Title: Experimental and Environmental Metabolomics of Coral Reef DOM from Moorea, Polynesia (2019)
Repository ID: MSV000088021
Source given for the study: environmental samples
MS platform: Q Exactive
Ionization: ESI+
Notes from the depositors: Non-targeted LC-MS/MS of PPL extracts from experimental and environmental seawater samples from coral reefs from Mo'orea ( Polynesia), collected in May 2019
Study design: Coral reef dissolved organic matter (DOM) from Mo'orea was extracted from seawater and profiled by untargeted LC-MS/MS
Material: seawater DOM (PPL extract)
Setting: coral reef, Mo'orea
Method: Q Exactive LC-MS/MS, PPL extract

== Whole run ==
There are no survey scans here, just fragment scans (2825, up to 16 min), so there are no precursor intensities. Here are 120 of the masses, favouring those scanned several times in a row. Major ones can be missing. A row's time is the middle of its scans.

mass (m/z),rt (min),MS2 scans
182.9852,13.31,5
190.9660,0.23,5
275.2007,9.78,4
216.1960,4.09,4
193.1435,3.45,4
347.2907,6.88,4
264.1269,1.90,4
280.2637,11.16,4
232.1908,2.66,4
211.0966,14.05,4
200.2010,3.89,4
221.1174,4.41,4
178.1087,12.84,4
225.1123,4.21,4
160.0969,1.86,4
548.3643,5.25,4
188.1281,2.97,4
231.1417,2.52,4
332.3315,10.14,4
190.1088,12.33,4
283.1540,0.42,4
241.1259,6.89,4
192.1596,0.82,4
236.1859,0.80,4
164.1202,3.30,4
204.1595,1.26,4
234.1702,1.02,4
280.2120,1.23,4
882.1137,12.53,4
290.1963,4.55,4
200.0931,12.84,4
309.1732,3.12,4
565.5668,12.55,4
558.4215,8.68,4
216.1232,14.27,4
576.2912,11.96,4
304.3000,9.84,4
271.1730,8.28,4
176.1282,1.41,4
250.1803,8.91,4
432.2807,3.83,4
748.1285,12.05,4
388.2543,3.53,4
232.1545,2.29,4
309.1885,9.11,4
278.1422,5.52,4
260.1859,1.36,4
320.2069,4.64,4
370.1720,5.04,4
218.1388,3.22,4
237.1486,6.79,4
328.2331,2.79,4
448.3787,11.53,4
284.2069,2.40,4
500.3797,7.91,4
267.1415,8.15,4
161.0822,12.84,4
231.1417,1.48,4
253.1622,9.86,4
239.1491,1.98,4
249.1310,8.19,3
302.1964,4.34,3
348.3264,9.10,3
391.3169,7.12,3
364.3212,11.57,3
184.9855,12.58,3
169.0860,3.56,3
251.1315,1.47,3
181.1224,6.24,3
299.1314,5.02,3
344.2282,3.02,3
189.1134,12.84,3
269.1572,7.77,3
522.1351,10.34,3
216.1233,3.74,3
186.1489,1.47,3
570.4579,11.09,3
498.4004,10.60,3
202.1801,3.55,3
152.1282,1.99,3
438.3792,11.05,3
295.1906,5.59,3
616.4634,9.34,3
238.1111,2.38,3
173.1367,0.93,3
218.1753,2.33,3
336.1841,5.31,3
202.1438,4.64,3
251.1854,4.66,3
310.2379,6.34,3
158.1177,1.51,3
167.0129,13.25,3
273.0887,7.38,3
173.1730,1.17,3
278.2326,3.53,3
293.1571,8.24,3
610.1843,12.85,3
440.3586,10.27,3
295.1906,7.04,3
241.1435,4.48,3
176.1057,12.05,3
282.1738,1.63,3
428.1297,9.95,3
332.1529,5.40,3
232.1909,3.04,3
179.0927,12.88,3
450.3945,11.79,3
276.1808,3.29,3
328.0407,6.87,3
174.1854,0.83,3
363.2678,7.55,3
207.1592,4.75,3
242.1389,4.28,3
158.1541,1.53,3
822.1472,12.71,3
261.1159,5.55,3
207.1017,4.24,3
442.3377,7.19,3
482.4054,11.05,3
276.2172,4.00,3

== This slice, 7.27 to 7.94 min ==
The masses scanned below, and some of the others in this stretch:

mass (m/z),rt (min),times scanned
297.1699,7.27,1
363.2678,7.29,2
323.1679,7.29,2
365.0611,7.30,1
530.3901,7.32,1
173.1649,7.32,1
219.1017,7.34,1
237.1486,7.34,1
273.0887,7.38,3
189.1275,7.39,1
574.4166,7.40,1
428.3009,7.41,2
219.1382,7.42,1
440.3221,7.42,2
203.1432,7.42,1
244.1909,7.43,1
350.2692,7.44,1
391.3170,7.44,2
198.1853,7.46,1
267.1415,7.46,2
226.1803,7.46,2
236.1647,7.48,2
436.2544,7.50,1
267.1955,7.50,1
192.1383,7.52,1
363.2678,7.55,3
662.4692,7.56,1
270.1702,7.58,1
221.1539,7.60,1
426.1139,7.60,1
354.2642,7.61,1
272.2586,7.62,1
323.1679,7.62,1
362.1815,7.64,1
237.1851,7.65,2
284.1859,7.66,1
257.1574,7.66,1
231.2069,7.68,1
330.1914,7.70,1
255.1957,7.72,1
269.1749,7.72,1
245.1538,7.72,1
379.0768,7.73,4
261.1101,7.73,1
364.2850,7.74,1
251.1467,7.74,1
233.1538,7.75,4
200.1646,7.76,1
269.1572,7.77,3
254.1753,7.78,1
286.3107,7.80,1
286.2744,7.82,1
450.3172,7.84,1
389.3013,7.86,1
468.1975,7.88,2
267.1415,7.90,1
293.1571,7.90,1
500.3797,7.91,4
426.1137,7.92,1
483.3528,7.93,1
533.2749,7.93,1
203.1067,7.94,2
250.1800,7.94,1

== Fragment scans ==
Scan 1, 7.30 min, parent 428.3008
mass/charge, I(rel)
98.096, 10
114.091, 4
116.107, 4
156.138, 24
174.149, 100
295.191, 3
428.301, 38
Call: Tentative composition C23H42NO6+. Confidence 0.85.
Peaks: 428.301 C23H42NO6+ (precursor); 174.149 C9H20NO2+; 156.138 C9H18NO+; 98.096 C6H12N+

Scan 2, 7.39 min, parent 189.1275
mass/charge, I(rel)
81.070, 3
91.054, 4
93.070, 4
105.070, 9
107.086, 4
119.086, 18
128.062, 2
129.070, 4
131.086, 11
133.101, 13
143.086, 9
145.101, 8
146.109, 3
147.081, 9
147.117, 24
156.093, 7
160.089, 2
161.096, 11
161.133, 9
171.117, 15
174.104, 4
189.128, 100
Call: Ion formula C13H17O+; adduct and structure open. Confidence 1.00.
Peaks: 189.128 C13H17O+ (precursor); 174.104 C12H14O+•; 171.117 C13H15+ (loss of H2O); 161.133 C12H17+ (loss of CO); 161.096 C11H13O+ (loss of C2H4); 156.093 C12H12+•; 147.117 C11H15+ (loss of C2H2O); 147.081 C10H11O+ (loss of C3H6); 146.109 C11H14+•; 145.101 C11H13+ (loss of C2H4O); 143.086 C11H11+ (loss of C2H6O); 133.101 C10H13+ (loss of C3H4O); 131.086 C10H11+ (loss of C3H6O); 129.070 C10H9+ (loss of C3H8O); 119.086 C9H11+ (loss of C4H6O); 107.086 C8H11+ (loss of C5H6O); 105.070 C8H9+ (loss of C5H8O); 93.070 C7H9+ (loss of C6H8O); 91.054 C7H7+ (loss of C6H10O); 81.070 C6H9+ (loss of C7H8O)

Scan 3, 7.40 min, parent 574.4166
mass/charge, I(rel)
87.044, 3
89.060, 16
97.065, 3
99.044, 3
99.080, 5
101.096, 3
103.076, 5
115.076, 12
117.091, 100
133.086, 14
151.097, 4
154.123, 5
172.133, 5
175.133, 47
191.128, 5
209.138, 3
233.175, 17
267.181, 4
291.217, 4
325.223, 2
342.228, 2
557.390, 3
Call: Likely formula C27H56O11 ([M+NH4]+, ion C27H60NO11+). Confidence 0.94. Class: Organooxygen compounds.
Peaks: 267.181 C12H27O6+; 233.175 C12H25O4+; 191.128 C9H19O4+; 175.133 C9H19O3+; 172.133 C9H18NO2+; 154.123 C9H16NO+; 133.086 C6H13O3+; 117.091 C6H13O2+; 115.076 C6H11O2+; 103.076 C5H11O2+; 99.080 C6H11O+; 89.060 C4H9O2+
Chance of each structure for C27H56O11 [M+NH4]+: 7% CC(O)COC(C)COC(C)COC(C)COC(C)COC(C)COC(C)COC(C)COC(CO)CO (in silico); 7% CC(CO)OCC(C)OCC(C)OCC(C)OCC(C)OCC(C)OCC(C)OCCOCCOCCO (in silico); 86% other

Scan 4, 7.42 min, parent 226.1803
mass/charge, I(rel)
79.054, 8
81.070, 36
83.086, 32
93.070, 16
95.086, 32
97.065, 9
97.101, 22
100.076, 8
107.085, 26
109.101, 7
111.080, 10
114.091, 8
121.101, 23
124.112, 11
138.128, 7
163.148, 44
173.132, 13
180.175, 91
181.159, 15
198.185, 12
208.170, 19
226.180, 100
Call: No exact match. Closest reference: Brassylic acid, O=C(O)CCCCCCCCCCCC(=O)O ([M+H-H2O]+ 227.1642), shifted by -0.9840 (+HN -O). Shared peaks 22, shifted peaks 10. Ion formula C13H24NO2+. Most simply O replaced by NH (such as acid to amide), position undetermined. The formula is firmer than the structure.
Peaks: 226.180 C13H24NO2+ (precursor); 208.170 C13H22NO+ (loss of H2O); 181.159 C12H21O+ (loss of CH3NO); 180.175 C12H22N+ (loss of CH2O2); 173.132 C13H17+ (loss of 2 H2O + NH3); 163.148 C12H19+ (loss of CH5NO2); 138.128 C9H16N+ (loss of C4H8O2); 124.112 C8H14N+ (loss of C5H10O2); 114.091 C6H12NO+ (loss of C7H12O); 111.080 C7H11O+ (loss of C6H13NO); 109.101 C8H13+ (loss of C5H11NO2); 107.085 C8H11+ (loss of C5H13NO2); 100.076 C5H10NO+ (loss of C8H14O); 97.101 C7H13+ (loss of C6H11NO2); 97.065 C6H9O+ (loss of C7H15NO); 95.086 C7H11+ (loss of C6H13NO2); 93.070 C7H9+ (loss of C6H15NO2); 83.086 C6H11+ (loss of C7H13NO2); 81.070 C6H9+ (loss of C7H15NO2); 79.054 C6H7+ (loss of C7H17NO2)

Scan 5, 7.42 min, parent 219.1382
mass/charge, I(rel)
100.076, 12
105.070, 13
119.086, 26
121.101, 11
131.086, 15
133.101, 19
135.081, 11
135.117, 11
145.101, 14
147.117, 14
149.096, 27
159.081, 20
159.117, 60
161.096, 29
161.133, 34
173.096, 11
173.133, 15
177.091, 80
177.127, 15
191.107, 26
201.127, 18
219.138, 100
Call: Ion formula C14H19O2+; adduct and structure open. Confidence 1.00.
Peaks: 219.138 C14H19O2+ (precursor); 201.127 C14H17O+ (loss of H2O); 191.107 C12H15O2+ (loss of C2H4); 177.127 C12H17O+ (loss of C2H2O); 177.091 C11H13O2+ (loss of C3H6); 173.133 C13H17+ (loss of CH2O2); 173.096 C12H13O+ (loss of C2H6O); 161.133 C12H17+ (loss of C2H2O2); 161.096 C11H13O+ (loss of C3H6O); 159.117 C12H15+ (loss of C2H4O2); 159.081 C11H11O+ (loss of C3H8O); 149.096 C10H13O+ (loss of C4H6O); 147.117 C11H15+ (loss of C3H4O2); 145.101 C11H13+ (loss of C3H6O2); 135.117 C10H15+ (loss of C4H4O2); 135.081 C9H11O+ (loss of C5H8O); 133.101 C10H13+ (loss of C4H6O2); 131.086 C10H11+ (loss of C4H8O2); 119.086 C9H11+ (loss of C5H8O2); 105.070 C8H9+ (loss of C6H10O2)

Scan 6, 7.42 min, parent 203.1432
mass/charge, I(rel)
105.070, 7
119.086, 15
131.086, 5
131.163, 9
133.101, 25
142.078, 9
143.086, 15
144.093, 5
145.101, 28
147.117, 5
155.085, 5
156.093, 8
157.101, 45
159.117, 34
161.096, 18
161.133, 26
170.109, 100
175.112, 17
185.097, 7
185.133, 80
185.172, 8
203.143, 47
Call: Ion formula C14H19O+; adduct and structure open. Confidence 1.00.
Peaks: 203.143 C14H19O+ (precursor); 185.133 C14H17+ (loss of H2O); 175.112 C12H15O+ (loss of C2H4); 170.109 C13H14+•; 161.133 C12H17+ (loss of C2H2O); 161.096 C11H13O+ (loss of C3H6); 159.117 C12H15+ (loss of C2H4O); 157.101 C12H13+ (loss of C2H6O); 155.085 C12H11+; 147.117 C11H15+ (loss of C3H4O); 145.101 C11H13+ (loss of C3H6O); 143.086 C11H11+ (loss of C3H8O); 133.101 C10H13+ (loss of C4H6O); 131.086 C10H11+ (loss of C4H8O); 119.086 C9H11+ (loss of C5H8O); 105.070 C8H9+ (loss of C6H10O)

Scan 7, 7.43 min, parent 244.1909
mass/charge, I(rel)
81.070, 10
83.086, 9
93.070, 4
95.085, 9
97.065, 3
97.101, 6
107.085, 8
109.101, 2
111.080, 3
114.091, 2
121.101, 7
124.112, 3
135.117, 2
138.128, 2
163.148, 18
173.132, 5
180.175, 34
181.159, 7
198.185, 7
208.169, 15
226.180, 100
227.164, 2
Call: Likely formula C13H25NO3 ([M+H]+, ion C13H26NO3+). Confidence 0.99.
Peaks: 226.180 C13H24NO2+ (loss of H2O); 208.169 C13H22NO+ (loss of 2 H2O); 198.185 C12H24NO+ (loss of CH2O2); 181.159 C12H21O+ (loss of CH5NO2); 180.175 C12H22N+ (loss of CH2O2 + H2O); 173.132 C13H17+; 163.148 C12H19+; 107.085 C8H11+; 97.101 C7H13+ (loss of C6H13NO3); 95.085 C7H11+ (loss of C6H15NO3); 83.086 C6H11+ (loss of C7H15NO3); 81.070 C6H9+ (loss of C7H17NO3)
Chance of each structure for C13H25NO3 [M+H]+: 21% 13-amino-13-oxotridecanoic acid, NC(=O)CCCCCCCCCCCC(=O)O (in silico); 79% other

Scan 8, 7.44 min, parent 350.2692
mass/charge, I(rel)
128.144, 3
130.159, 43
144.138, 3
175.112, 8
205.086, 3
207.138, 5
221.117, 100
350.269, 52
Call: Ion formula C21H36NO3+; adduct and structure open. Confidence 0.99.
Peaks: 350.269 C21H36NO3+ (precursor); 221.117 C13H17O3+ (loss of C8H19N); 207.138 C13H19O2+ (loss of C8H17NO); 175.112 C12H15O+ (loss of C9H21NO2); 130.159 C8H20N+

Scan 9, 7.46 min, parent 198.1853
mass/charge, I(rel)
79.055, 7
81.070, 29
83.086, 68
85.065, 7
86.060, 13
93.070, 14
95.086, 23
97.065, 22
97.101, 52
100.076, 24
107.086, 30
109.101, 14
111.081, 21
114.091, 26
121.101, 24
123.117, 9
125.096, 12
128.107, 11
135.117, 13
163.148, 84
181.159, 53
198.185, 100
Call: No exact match. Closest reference: 3-hydroxylauric acid, CCCCCCCCCC(O)CC(=O)O ([M+H-H2O]+ 199.1693), shifted by -0.9840 (+HN -O). 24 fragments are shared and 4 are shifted. That gives C12H24NO+. Likely change: O replaced by NH (such as acid to amide).
Peaks: 198.185 C12H24NO+ (precursor); 181.159 C12H21O+ (loss of NH3); 163.148 C12H19+ (loss of H2O + NH3); 135.117 C10H15+; 128.107 C7H14NO+ (loss of C5H10); 125.096 C8H13O+ (loss of C4H11N); 123.117 C9H15+ (loss of C3H9NO); 114.091 C6H12NO+ (loss of C6H12); 111.081 C7H11O+ (loss of C5H13N); 109.101 C8H13+ (loss of C4H11NO); 107.086 C8H11+; 100.076 C5H10NO+ (loss of C7H14); 97.101 C7H13+ (loss of C5H11NO); 97.065 C6H9O+ (loss of C6H15N); 95.086 C7H11+ (loss of C5H13NO); 93.070 C7H9+; 86.060 C4H8NO+ (loss of C8H16); 85.065 C5H9O+ (loss of C7H15N); 83.086 C6H11+ (loss of C6H13NO); 81.070 C6H9+ (loss of C6H15NO); 79.055 C6H7+

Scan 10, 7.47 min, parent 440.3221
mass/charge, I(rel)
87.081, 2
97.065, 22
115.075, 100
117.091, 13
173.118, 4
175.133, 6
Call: Likely formula C21H42O8 ([M+NH4]+, ion C21H46NO8+). Confidence 0.97.
Peaks: 175.133 C9H19O3+; 117.091 C6H13O2+; 115.075 C6H11O2+; 97.065 C6H9O+
Chance of each structure for C21H42O8 [M+NH4]+: 13% CC(O)COC(C)COC(C)COC(C)COC(C)COC(C)COCC1CO1 (in silico); 87% other

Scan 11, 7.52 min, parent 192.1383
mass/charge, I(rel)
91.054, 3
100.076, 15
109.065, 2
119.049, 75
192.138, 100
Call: C12H17NO, seen as [M+H]+; assigned to DEET, CCN(CC)C(=O)c1cccc(C)c1. Confidence 0.94.
Peaks: 192.138 C12H18NO+ (precursor); 119.049 C8H7O+ (piece *C(=O)c1cccc(C)c1); 100.076 C5H10NO+ (piece *C(=O)N(CC)CC)
Chance of each structure for C12H17NO [M+H]+: 94% DEET, CCN(CC)C(=O)c1cccc(C)c1; 6% other

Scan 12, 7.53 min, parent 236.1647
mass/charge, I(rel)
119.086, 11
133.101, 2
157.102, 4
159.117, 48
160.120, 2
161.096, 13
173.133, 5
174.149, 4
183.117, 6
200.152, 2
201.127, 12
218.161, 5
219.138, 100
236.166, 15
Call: Ion formula C14H22NO2+; adduct and structure open. Confidence 1.00.
Peaks: 236.166 C14H22NO2+ (precursor); 219.138 C14H19O2+ (loss of NH3); 201.127 C14H17O+ (loss of H2O + NH3); 183.117 C14H15+ (loss of 2 H2O + NH3); 173.133 C13H17+ (loss of CH5NO2); 161.096 C11H13O+ (loss of C3H9NO); 159.117 C12H15+ (loss of C2H7NO2); 157.102 C12H13+; 119.086 C9H11+ (loss of C5H11NO2)

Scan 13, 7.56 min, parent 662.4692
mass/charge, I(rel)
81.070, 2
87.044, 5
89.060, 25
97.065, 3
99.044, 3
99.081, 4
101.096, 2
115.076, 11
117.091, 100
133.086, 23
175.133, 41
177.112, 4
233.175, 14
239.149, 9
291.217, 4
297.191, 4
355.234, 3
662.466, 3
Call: Likely formula C31H64O13 ([M+NH4]+, ion C31H68NO13+). Confidence 0.79.
Peaks: 662.466 C31H68NO13+ (precursor); 297.191 C13H29O7+; 291.217 C15H31O5+; 239.149 C10H23O6+; 233.175 C12H25O4+; 175.133 C9H19O3+; 133.086 C6H13O3+; 117.091 C6H13O2+; 115.076 C6H11O2+; 99.081 C6H11O+; 89.060 C4H9O2+; 87.044 C4H7O2+

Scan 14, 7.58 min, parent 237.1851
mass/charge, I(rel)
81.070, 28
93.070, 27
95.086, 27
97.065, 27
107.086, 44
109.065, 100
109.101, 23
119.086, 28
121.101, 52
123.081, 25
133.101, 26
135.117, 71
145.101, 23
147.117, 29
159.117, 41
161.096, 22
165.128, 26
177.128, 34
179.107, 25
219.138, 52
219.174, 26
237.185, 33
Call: Ion formula C15H25O2+; adduct and structure open. Confidence 1.00.
Peaks: 237.185 C15H25O2+ (precursor); 219.174 C15H23O+ (loss of H2O); 179.107 C11H15O2+ (loss of C4H10); 177.128 C12H17O+ (loss of C3H8O); 165.128 C11H17O+ (loss of C4H8O); 159.117 C12H15+; 147.117 C11H15+ (loss of C4H10O2); 135.117 C10H15+ (loss of C5H10O2); 133.101 C10H13+ (loss of C5H12O2); 119.086 C9H11+ (loss of C6H14O2); 109.101 C8H13+ (loss of C7H12O2); 109.065 C7H9O+ (loss of C8H16O); 107.086 C8H11+ (loss of C7H14O2); 97.065 C6H9O+ (loss of C9H16O); 95.086 C7H11+ (loss of C8H14O2); 93.070 C7H9+ (loss of C8H16O2); 81.070 C6H9+ (loss of C9H16O2)

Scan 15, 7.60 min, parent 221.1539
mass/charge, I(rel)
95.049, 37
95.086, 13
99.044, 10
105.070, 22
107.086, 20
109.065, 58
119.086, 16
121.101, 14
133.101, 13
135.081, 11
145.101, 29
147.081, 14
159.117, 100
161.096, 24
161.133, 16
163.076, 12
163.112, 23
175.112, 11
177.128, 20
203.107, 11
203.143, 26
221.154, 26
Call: Ion formula C14H21O2+; adduct and structure open. Confidence 1.00.
Peaks: 221.154 C14H21O2+ (precursor); 203.143 C14H19O+ (loss of H2O); 177.128 C12H17O+ (loss of C2H4O); 175.112 C12H15O+ (loss of C2H6O); 163.112 C11H15O+ (loss of C3H6O); 163.076 C10H11O2+ (loss of C4H10); 161.133 C12H17+ (loss of C2H4O2); 161.096 C11H13O+ (loss of C3H8O); 159.117 C12H15+ (loss of C2H6O2); 147.081 C10H11O+ (loss of C4H10O); 145.101 C11H13+ (loss of C3H8O2); 135.081 C9H11O+ (loss of C5H10O); 133.101 C10H13+ (loss of C4H8O2); 119.086 C9H11+ (loss of C5H10O2); 109.065 C7H9O+ (loss of C7H12O); 107.086 C8H11+ (loss of C6H10O2); 105.070 C8H9+ (loss of C6H12O2); 99.044 C5H7O2+ (loss of C9H14); 95.086 C7H11+ (loss of C7H10O2); 95.049 C6H7O+ (loss of C8H14O)

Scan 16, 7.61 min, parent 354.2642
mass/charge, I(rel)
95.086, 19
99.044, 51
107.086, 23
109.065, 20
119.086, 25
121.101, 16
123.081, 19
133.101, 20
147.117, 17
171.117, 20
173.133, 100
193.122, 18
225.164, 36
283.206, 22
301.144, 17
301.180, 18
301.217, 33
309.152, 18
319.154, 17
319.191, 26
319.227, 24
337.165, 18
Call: Likely formula C20H32O4 ([M+NH4]+, ion C20H36NO4+). Confidence 0.96.
Peaks: 319.227 C20H31O3+ (loss of H2O + NH3); 301.217 C20H29O2+ (loss of 2 H2O + NH3); 283.206 C20H27O+; 225.164 C17H21+; 193.122 C12H17O2+ (loss of C8H19NO2); 173.133 C13H17+; 171.117 C13H15+; 147.117 C11H15+; 133.101 C10H13+; 119.086 C9H11+; 109.065 C7H9O+; 107.086 C8H11+; 99.044 C5H7O2+; 95.086 C7H11+

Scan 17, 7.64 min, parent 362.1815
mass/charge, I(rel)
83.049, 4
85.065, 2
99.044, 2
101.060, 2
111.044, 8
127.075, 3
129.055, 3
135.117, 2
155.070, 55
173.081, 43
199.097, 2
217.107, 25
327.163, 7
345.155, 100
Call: Likely formula C16H24O8 ([M+NH4]+, ion C16H28NO8+). Confidence 0.98. Class: Carboxylic acids and derivatives.
Peaks: 345.155 C16H25O8+ (loss of NH3); 217.107 C10H17O5+ (loss of C6H11NO3); 173.081 C8H13O4+ (loss of C8H15NO4); 155.070 C8H11O3+; 111.044 C6H7O2+; 83.049 C5H7O+
Chance of each structure for C16H24O8 [M+NH4]+: 43% 1,4,11,14-tetraoxacycloicosane-5,10,15,20-tetrone, O=C1CCCCC(=O)OCCOC(=O)CCCCC(=O)OCCO1; 3% 1,6,11,16-tetraoxacycloicosane-2,5,12,15-tetrone, O=C1CCC(=O)OCCCCOC(=O)CCC(=O)OCCCCO1; 54% other

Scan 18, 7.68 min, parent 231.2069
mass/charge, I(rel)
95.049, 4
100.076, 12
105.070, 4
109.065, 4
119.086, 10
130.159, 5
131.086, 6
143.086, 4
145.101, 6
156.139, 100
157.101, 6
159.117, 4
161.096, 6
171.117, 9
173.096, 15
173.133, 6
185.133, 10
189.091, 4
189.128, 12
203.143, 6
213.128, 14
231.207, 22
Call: Likely formula C12H26N2O2 ([M+H]+, ion C12H27N2O2+). Confidence 0.96.
Peaks: 231.207 C12H27N2O2+ (precursor); 156.139 C9H18NO+ (loss of C3H9NO); 130.159 C8H20N+ (loss of C4H7NO2); 119.086 C9H11+; 109.065 C7H9O+; 105.070 C8H9+; 100.076 C5H10NO+ (loss of C7H17NO); 95.049 C6H7O+
Chance of each structure for C12H26N2O2 [M+H]+: 10% 1,1-dibutyl-3-(3-hydroxypropyl)urea, CCCCN(CCCC)C(=O)NCCCO; 90% other

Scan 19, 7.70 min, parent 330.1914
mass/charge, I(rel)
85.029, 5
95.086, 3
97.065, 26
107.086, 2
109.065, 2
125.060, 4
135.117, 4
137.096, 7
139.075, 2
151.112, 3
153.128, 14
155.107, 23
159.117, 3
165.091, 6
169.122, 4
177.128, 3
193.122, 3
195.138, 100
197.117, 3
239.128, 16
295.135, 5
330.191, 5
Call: Likely formula C16H24O6 ([M+NH4]+, ion C16H28NO6+). Confidence 0.86.
Peaks: 330.191 C16H28NO6+ (precursor); 239.128 C13H19O4+ (loss of C3H9NO2); 195.138 C12H19O2+ (loss of C4H9NO4); 165.091 C10H13O2+ (loss of C6H15NO4); 155.107 C9H15O2+ (loss of C7H13NO4); 153.128 C10H17O+ (loss of C6H11NO5); 137.096 C9H13O+ (loss of C7H15NO5); 125.060 C7H9O2+; 97.065 C6H9O+; 85.029 C4H5O2+

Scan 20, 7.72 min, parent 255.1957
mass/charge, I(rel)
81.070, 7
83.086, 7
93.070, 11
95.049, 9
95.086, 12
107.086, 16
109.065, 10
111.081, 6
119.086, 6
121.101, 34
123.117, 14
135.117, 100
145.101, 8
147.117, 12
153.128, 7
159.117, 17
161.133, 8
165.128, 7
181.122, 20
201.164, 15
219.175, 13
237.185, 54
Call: Likely formula C15H26O3 ([M+H]+, ion C15H27O3+). Confidence 0.91.
Peaks: 237.185 C15H25O2+ (loss of H2O); 219.175 C15H23O+ (loss of 2 H2O); 201.164 C15H21+ (loss of 3 H2O); 181.122 C11H17O2+ (loss of C4H10O); 165.128 C11H17O+ (loss of C4H10O2); 161.133 C12H17+; 159.117 C12H15+; 153.128 C10H17O+ (loss of C5H10O2); 135.117 C10H15+ (loss of C5H12O3); 123.117 C9H15+ (loss of C6H12O3); 119.086 C9H11+; 111.081 C7H11O+ (loss of C8H16O2); 109.065 C7H9O+ (loss of C8H18O2); 107.086 C8H11+ (loss of C7H16O3); 95.086 C7H11+ (loss of C8H16O3); 95.049 C6H7O+ (loss of C9H20O2); 93.070 C7H9+ (loss of C8H18O3); 83.086 C6H11+ (loss of C9H16O3); 81.070 C6H9+ (loss of C9H18O3)

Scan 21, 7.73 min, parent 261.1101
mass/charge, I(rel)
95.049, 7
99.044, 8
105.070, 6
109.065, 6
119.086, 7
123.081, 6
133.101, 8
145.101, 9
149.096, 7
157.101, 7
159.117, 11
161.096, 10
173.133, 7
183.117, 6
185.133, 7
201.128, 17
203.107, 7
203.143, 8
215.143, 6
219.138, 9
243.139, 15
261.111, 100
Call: Likely formula C13H18O4 ([M+Na]+, ion C13H18NaO4+). A better scan would help confirm this. Confidence 0.83.
Peaks: 261.111 C13H18NaO4+ (precursor); 203.107 C13H15O2+; 161.096 C11H13O+ (loss of C2H5NaO3); 159.117 C12H15+ (loss of CH3NaO4); 157.101 C12H13+; 149.096 C10H13O+ (loss of C3H5NaO3); 145.101 C11H13+ (loss of C2H5NaO4); 133.101 C10H13+ (loss of C3H5NaO4); 119.086 C9H11+ (loss of C4H7NaO4); 109.065 C7H9O+ (loss of C6H9NaO3); 105.070 C8H9+ (loss of C5H9NaO4); 99.044 C5H7O2+ (loss of C8H11NaO2); 95.049 C6H7O+ (loss of C7H11NaO3)

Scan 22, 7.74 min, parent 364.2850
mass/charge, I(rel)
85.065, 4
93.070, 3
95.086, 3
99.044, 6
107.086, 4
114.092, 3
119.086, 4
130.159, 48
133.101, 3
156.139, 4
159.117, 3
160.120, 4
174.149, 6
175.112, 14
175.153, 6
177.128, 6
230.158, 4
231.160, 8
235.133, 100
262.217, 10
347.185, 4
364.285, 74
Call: Tentative composition C22H38NO3+. Confidence 0.72.
Peaks: 364.285 C22H38NO3+ (precursor); 262.217 C17H28NO+ (loss of C5H10O2); 235.133 C14H19O3+ (loss of C8H19N); 177.128 C12H17O+ (loss of C10H21NO2); 175.112 C12H15O+ (loss of C10H23NO2); 174.149 C9H20NO2+ (loss of C13H18O); 156.139 C9H18NO+; 130.159 C8H20N+; 99.044 C5H7O2+

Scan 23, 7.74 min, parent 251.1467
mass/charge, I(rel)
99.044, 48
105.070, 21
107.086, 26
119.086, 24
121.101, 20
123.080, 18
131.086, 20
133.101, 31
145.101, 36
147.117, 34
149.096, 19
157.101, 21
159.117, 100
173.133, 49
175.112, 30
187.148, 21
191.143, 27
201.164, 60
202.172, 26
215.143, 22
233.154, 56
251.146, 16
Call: Tentative composition C15H23OS+. Confidence 0.66.
Peaks: 251.146 C15H23OS+ (precursor); 215.143 C15H19O+; 202.172 C15H22+•; 201.164 C15H21+ (loss of H2OS); 191.143 C13H19O+ (loss of C2H4S); 187.148 C14H19+ (loss of CH4OS); 175.112 C12H15O+ (loss of C3H8S); 173.133 C13H17+ (loss of C2H6OS); 159.117 C12H15+ (loss of C3H8OS); 157.101 C12H13+; 149.096 C10H13O+ (loss of C5H10S); 147.117 C11H15+ (loss of C4H8OS); 145.101 C11H13+ (loss of C4H10OS); 133.101 C10H13+ (loss of C5H10OS); 131.086 C10H11+ (loss of C5H12OS); 119.086 C9H11+ (loss of C6H12OS); 107.086 C8H11+ (loss of C7H12OS); 105.070 C8H9+ (loss of C7H14OS)

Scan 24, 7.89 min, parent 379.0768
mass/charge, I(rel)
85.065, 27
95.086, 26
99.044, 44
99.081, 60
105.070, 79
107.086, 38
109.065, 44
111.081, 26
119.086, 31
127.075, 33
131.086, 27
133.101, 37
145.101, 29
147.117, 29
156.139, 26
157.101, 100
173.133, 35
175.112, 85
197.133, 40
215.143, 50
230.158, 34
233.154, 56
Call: By mass alone: 173.133 C13H17+, 157.101 C12H13+, 156.139 C9H18NO+, 147.117 C11H15+, 145.101 C11H13+, 133.101 C10H13+, 131.086 C10H11+, 127.075 C7H11O2+, 119.086 C9H11+, 111.081 C7H11O+, 109.065 C7H9O+, 107.086 C8H11+, 105.070 C8H9+, 99.081 C6H11O+, 99.044 C5H7O2+, 95.086 C7H11+, 85.065 C5H9O+. No confident formula. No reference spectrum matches.

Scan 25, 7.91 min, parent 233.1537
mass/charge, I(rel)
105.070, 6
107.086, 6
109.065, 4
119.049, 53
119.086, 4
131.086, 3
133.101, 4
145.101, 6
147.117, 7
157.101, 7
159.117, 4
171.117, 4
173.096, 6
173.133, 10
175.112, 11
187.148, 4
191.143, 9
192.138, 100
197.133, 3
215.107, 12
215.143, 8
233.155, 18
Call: Ion formula C15H21O2+; adduct and structure open. Some main peaks are unassigned, so the spectrum may be mixed.

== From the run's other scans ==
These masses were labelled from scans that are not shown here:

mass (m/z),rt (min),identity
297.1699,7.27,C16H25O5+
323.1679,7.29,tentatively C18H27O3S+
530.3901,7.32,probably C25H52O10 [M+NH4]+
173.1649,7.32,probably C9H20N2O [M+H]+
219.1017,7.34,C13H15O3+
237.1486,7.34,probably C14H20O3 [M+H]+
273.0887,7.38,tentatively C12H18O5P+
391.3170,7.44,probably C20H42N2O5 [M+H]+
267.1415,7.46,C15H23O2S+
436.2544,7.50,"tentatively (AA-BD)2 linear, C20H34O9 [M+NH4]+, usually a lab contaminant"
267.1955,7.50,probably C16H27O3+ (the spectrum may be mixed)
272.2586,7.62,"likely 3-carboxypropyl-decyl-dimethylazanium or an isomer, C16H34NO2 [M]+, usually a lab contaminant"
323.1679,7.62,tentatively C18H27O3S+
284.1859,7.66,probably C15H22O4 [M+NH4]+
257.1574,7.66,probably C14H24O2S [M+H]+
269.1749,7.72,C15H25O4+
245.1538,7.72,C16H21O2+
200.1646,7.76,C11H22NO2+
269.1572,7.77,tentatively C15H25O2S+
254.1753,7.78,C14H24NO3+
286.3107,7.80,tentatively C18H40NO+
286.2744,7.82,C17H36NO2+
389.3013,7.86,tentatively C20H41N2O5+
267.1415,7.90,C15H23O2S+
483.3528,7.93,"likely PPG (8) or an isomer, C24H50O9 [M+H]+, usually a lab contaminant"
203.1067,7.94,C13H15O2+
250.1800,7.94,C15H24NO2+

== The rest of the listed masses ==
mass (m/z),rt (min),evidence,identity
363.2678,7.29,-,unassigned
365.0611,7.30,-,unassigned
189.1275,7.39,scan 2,C13H17O+
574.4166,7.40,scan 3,probably C27H56O11 [M+NH4]+
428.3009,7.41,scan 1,tentatively C23H42NO6+
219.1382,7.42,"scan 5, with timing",probably [M+H-H2O]+ of the molecule that gives 237.1486 (C14H20O3)
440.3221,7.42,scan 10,probably C21H42O8 [M+NH4]+
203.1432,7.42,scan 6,C14H19O+
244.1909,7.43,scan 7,probably C13H25NO3 [M+H]+
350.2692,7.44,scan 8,C21H36NO3+
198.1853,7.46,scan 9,C12H24NO+
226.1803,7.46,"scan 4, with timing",probably [M+H-H2O]+ of the molecule that gives 244.1909 (C13H25NO3)
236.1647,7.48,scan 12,C14H22NO2+
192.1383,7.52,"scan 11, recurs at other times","DEET, C12H17NO [M+H]+ (perhaps background, or a peak's tail)"
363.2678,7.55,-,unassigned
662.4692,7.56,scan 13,probably C31H64O13 [M+NH4]+
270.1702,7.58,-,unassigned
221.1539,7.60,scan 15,C14H21O2+
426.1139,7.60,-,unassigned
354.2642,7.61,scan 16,probably C20H32O4 [M+NH4]+
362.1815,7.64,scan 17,probably C16H24O8 [M+NH4]+
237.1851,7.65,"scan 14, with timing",probably [M+H-H2O]+ of the molecule that gives 255.1957 (C15H26O3)
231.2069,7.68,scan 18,probably C12H26N2O2 [M+H]+
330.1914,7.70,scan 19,probably C16H24O6 [M+NH4]+
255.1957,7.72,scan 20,probably C15H26O3 [M+H]+
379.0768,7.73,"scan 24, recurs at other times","unassigned (perhaps background, or a peak's tail)"
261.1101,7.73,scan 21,probably C13H18O4 [M+Na]+
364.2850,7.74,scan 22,tentatively C22H38NO3+
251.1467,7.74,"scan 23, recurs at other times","tentatively C15H23OS+ (perhaps background, or a peak's tail)"
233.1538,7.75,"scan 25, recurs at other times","probably C15H21O2+ (the spectrum may be mixed) (perhaps background, or a peak's tail)"
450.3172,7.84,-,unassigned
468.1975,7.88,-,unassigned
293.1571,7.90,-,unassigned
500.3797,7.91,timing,"probably [M+NH4]+ of the molecule that gives 483.3528 (likely PPG (8) or an isomer), usually a lab contaminant"
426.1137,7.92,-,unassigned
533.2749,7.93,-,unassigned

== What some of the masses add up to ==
- At 7.34 min, 2 masses probably come from one molecule, C14H20O3: 237.1486 [M+H]+ and 219.1382 [M+H-H2O]+.
- At 7.43 min, 2 masses probably come from one molecule, C13H25NO3: 244.1909 [M+H]+ and 226.1803 [M+H-H2O]+.
- At 7.72 min, 2 masses probably come from one molecule, C15H26O3: 255.1957 [M+H]+ and 237.1851 [M+H-H2O]+.
- At 7.93 min, 2 masses probably come from one molecule, likely PPG (8) or an isomer (C24H50O9), usually a lab contaminant: 483.3528 [M+H]+ and 500.3797 [M+NH4]+.